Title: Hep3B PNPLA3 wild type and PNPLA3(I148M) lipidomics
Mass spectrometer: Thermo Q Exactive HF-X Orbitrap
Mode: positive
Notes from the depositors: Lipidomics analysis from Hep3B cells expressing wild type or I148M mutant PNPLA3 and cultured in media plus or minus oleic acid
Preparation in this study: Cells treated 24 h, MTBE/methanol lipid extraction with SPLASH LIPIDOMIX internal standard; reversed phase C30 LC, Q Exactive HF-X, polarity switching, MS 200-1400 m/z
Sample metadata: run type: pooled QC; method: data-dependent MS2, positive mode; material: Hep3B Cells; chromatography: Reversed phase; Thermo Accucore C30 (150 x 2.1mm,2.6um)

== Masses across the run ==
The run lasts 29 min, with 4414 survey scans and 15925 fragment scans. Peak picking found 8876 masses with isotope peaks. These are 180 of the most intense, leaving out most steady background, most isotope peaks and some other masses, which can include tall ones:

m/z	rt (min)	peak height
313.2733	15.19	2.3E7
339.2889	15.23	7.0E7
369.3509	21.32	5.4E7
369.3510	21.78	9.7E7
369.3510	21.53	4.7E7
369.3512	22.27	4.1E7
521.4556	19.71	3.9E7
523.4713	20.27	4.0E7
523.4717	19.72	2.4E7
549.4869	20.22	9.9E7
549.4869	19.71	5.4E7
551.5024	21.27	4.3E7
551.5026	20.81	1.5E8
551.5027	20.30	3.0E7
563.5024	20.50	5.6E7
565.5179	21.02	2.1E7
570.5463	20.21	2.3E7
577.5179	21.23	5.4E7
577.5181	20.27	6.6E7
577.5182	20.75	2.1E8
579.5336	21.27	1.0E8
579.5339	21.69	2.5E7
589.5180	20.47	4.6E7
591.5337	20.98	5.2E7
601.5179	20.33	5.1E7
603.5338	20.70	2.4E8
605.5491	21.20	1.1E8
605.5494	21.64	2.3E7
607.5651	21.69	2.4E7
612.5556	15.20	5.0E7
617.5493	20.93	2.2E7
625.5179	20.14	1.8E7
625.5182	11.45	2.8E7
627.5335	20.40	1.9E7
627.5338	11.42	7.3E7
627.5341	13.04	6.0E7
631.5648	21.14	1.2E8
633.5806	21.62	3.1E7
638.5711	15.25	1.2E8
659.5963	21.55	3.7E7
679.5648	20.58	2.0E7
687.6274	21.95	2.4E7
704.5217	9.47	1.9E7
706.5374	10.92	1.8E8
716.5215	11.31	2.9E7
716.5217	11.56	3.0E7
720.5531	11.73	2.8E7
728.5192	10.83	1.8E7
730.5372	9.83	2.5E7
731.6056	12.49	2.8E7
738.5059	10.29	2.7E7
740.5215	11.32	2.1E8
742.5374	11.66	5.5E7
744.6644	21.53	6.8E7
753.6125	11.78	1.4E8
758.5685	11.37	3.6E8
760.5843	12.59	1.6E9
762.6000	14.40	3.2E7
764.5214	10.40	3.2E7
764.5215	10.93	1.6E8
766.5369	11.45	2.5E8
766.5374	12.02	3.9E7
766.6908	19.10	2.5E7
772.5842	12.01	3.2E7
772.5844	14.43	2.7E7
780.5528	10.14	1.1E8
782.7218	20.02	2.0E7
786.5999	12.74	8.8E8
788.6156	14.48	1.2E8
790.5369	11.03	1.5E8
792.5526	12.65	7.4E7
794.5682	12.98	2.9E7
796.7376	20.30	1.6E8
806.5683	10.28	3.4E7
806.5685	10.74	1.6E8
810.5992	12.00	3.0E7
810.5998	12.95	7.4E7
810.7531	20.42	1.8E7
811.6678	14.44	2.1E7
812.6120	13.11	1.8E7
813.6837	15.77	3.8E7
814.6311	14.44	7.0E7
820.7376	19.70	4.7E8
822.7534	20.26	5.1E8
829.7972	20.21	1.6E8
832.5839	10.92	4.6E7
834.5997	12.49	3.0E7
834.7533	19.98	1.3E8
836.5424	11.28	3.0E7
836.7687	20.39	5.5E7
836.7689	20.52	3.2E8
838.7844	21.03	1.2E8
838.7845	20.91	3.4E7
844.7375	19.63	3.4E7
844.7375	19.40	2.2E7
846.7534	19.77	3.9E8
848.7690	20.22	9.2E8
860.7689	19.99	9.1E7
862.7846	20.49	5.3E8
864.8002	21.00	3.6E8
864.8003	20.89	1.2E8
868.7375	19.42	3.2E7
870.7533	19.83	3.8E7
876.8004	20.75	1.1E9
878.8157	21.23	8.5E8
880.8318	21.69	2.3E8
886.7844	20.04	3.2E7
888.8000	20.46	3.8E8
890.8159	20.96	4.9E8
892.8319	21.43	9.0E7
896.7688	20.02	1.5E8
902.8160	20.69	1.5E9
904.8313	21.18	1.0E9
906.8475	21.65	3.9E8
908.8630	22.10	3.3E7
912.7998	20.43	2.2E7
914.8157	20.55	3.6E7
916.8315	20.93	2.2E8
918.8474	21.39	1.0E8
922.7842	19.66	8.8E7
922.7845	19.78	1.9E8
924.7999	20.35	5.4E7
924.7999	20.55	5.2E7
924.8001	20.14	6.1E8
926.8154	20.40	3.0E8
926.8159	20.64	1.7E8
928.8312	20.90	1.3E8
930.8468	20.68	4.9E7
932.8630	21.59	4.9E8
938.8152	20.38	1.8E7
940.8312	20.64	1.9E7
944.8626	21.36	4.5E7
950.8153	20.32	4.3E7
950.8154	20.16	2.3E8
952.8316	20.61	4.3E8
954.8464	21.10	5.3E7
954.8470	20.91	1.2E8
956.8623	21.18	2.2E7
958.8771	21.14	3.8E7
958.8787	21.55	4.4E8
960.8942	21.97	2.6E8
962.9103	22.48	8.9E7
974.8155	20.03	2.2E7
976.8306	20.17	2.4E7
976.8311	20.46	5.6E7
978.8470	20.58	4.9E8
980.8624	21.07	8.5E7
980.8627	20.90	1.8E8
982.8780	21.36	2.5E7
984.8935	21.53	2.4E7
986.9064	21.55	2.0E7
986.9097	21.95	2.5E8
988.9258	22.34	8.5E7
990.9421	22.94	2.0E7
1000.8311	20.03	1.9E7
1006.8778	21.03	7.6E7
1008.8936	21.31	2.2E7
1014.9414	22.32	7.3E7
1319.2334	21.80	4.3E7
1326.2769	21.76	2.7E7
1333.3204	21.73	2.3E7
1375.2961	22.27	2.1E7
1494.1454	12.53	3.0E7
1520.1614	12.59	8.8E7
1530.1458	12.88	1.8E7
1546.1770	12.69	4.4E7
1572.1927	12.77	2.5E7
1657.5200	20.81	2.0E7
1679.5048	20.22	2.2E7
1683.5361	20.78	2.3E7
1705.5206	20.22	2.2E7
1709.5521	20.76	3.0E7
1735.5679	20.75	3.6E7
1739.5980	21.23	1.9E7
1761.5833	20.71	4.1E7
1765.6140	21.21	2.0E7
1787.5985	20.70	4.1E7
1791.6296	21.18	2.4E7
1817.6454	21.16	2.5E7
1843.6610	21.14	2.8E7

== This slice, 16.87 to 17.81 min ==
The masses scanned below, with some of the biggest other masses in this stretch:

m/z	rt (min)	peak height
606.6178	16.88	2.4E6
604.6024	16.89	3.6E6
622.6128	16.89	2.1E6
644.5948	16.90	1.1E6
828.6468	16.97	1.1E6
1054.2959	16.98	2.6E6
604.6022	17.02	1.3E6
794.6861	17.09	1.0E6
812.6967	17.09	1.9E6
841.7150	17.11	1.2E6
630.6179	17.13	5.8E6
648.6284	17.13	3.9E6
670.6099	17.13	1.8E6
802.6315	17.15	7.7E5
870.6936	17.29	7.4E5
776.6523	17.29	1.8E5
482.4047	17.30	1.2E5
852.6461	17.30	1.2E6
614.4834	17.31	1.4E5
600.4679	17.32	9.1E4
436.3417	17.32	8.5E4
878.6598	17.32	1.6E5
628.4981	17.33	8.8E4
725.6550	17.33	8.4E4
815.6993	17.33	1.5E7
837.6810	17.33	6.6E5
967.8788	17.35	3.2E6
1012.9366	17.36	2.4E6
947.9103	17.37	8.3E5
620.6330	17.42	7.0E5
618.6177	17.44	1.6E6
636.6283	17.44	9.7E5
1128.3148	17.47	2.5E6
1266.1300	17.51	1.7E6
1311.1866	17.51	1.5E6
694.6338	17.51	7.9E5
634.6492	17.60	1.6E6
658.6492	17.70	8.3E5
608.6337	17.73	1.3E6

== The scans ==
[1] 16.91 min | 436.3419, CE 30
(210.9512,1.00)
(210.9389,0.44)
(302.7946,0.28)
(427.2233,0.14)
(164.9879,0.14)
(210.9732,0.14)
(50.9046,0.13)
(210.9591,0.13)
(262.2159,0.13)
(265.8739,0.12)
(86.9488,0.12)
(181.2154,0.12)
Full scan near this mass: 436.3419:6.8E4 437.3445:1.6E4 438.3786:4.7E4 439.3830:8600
Best ion formula, uncertain: C26H46NO4+. Another ion of the same compound would help confirm this. Some main peaks are unassigned, so the spectrum may be mixed.

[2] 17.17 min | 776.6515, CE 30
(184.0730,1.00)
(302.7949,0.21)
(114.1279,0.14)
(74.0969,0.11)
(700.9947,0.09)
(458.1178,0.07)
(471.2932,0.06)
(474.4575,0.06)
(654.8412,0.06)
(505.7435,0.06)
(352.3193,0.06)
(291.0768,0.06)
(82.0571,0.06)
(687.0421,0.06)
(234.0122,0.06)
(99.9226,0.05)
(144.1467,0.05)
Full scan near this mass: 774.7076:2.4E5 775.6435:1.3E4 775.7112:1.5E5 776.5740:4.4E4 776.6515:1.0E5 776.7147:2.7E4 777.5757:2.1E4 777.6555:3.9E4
[M+H]+ of PC O-36:0, C44H90NO7P (rule-based lipid annotation).
Peaks: m/z 74.0969 C4H12N+ | m/z 114.1279 C7H16N+ | m/z 184.0730 C5H15NO4P+

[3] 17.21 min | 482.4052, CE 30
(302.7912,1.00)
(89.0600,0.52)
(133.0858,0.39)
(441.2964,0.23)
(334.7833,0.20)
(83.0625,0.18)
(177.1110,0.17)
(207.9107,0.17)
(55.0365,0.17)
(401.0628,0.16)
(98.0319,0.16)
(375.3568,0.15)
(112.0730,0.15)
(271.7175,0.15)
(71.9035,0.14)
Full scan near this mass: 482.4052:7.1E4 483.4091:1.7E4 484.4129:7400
Unassigned.

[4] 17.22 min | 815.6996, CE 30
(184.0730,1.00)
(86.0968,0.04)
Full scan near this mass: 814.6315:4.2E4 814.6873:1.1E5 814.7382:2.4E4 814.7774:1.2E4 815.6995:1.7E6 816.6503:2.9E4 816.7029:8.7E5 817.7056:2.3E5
Lipid SM 42:1;O2 (C47H95N2O6P, [M+H]+); chains and positions are not fixed. Estimated probability 0.91.
Peaks: m/z 184.0730 C5H15NO4P+

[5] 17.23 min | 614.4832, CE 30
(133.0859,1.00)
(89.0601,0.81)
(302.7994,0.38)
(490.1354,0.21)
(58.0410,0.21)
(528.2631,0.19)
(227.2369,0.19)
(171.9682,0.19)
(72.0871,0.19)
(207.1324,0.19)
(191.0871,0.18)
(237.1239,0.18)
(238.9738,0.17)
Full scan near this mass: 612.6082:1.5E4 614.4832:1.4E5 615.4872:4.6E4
Not annotated.

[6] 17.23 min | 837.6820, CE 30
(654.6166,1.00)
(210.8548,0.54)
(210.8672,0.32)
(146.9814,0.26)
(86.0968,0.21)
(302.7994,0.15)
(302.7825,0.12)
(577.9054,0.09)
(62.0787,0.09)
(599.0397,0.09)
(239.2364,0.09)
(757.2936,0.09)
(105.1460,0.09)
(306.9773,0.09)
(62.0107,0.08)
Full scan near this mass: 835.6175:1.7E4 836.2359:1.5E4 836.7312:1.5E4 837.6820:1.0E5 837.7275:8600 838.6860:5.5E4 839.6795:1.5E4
Elutes with scan 4, and together they fit one molecule, C47H95N2O6P, as [M+H]+ there and [M+Na]+ here. Probably SM 42:1;O2, C47H95N2O6P, as [M+Na]+. A better scan would help confirm this. Estimated probability 0.78.
Peaks: m/z 86.0968 C5H12N+ | m/z 654.6166 C42H81NNaO2+

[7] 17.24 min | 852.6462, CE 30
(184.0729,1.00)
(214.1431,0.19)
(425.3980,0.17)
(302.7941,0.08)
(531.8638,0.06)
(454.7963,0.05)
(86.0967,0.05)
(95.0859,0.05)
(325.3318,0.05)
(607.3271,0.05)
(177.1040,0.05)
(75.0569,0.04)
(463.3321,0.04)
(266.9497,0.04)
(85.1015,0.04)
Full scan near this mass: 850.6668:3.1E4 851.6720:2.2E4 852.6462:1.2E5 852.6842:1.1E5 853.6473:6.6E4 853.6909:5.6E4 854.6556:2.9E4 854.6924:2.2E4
The ion is C49H91NO8P+. Estimated probability 0.92. Likely class: Glycerophospholipids.
Peaks: m/z 86.0967 C5H12N+ | m/z 95.0859 C7H11+ | m/z 184.0729 C5H15NO4P+

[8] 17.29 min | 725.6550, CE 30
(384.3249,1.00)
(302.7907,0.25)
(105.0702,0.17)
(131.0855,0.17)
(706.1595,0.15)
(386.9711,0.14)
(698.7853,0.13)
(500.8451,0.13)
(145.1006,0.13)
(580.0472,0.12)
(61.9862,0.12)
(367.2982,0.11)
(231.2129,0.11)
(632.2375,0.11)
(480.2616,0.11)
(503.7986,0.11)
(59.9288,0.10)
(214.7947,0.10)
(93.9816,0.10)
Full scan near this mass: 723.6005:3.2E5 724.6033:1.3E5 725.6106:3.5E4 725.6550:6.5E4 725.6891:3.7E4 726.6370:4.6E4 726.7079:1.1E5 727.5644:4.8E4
Unknown. The spectrum may be mixed.

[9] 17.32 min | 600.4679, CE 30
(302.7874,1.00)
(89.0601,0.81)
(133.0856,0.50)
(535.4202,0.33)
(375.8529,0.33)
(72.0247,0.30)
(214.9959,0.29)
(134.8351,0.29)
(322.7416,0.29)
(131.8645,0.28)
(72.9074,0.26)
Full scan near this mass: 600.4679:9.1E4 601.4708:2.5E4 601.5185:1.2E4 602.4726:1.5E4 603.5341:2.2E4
The ion is C30H66NO10+. Some main peaks are unassigned, so the spectrum may be mixed.

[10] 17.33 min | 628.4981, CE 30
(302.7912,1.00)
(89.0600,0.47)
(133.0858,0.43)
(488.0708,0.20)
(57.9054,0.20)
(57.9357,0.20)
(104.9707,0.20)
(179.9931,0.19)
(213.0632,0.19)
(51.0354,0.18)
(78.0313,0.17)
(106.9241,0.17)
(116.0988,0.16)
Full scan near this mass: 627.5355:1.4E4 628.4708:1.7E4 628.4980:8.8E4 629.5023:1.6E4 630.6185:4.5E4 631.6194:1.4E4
Unknown.

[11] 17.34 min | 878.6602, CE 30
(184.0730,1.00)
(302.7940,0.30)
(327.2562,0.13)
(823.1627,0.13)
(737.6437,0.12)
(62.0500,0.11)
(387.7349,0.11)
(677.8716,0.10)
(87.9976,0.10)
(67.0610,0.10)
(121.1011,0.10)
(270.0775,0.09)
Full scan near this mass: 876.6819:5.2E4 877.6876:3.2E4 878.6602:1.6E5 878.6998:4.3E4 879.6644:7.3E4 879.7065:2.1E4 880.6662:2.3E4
Formula only (level 4): ion C51H93NO8P+; adduct uncertain.
Peaks: m/z 121.1011 C9H13+ | m/z 184.0730 C5H15NO4P+ | m/z 270.0775 C15H12NO4+ | m/z 327.2562 C22H33NO+•

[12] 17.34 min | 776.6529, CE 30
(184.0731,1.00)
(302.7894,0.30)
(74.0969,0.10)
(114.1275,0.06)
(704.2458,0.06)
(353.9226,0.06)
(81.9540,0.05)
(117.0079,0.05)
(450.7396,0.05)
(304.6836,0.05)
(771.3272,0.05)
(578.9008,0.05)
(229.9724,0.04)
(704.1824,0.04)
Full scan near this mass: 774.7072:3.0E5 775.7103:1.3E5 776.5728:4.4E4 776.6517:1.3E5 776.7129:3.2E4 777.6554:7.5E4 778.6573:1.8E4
Lipid: PC O-36:0 (C44H90NO7P, [M+H]+).
Peaks: m/z 74.0969 C4H12N+ | m/z 114.1275 C7H16N+ | m/z 184.0731 C5H15NO4P+

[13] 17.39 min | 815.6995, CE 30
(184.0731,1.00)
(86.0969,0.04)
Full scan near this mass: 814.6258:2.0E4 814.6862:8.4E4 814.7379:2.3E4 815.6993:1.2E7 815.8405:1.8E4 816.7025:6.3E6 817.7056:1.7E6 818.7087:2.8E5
Lipid SM 42:1;O2 (C47H95N2O6P, [M+H]+); chains and positions are not fixed. Estimated probability 0.92.
Peaks: m/z 86.0969 C5H12N+ | m/z 184.0731 C5H15NO4P+

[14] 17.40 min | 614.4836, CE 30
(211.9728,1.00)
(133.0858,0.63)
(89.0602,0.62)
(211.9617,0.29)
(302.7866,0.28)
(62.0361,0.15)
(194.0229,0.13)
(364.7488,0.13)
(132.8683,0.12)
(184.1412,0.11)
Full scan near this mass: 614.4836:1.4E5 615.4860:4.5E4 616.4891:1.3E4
Unknown.

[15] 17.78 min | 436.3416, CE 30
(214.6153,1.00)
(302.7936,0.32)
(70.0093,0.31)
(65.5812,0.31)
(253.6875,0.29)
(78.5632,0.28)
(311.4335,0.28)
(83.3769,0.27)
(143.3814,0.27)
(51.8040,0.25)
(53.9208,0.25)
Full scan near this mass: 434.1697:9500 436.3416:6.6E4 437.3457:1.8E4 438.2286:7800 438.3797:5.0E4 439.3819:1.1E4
The ion is C26H46NO4+. Another ion of the same compound would help confirm this. Some main peaks are unassigned, so the spectrum may be mixed.

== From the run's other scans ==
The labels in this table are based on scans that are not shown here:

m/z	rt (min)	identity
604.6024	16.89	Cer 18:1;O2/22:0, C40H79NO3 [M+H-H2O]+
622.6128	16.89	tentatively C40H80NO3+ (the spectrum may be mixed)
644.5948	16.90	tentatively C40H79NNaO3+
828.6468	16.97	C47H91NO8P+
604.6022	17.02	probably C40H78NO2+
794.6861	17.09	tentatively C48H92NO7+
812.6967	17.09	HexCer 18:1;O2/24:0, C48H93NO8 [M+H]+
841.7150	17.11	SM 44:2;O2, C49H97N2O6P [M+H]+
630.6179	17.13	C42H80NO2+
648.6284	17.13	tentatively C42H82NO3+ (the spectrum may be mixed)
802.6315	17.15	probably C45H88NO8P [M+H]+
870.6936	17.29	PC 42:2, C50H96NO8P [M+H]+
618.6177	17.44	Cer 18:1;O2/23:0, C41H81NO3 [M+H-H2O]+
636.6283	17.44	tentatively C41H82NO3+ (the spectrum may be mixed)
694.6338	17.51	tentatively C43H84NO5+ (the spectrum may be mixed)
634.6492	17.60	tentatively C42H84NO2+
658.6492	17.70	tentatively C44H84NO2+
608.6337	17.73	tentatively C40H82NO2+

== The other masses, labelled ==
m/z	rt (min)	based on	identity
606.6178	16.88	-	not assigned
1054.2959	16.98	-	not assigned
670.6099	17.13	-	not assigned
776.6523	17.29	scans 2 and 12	PC O-36:0, C44H90NO7P [M+H]+
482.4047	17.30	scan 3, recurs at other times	not assigned (perhaps background, or a peak's tail)
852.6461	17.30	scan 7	C49H91NO8P+
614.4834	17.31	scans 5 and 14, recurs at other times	not assigned (perhaps background, or a peak's tail)
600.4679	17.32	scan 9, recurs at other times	probably C30H66NO10+ (the spectrum may be mixed) (perhaps background, or a peak's tail)
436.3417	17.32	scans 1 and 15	tentatively C26H46NO4+ (the spectrum may be mixed)
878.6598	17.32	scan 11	C51H93NO8P+
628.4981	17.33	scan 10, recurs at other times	not assigned (perhaps background, or a peak's tail)
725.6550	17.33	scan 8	not assigned
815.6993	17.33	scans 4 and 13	SM 42:1;O2, C47H95N2O6P [M+H]+
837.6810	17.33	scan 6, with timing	probably [M+Na]+ of the molecule that gives 815.6993 (SM 42:1;O2)
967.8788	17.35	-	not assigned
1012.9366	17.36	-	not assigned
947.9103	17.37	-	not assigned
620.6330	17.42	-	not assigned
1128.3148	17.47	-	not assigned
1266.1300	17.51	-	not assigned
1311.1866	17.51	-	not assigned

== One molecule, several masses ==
- At 17.33 min, 2 masses probably come from one molecule, SM 42:1;O2 (C47H95N2O6P): 815.6993 [M+H]+ and 837.6810 [M+Na]+.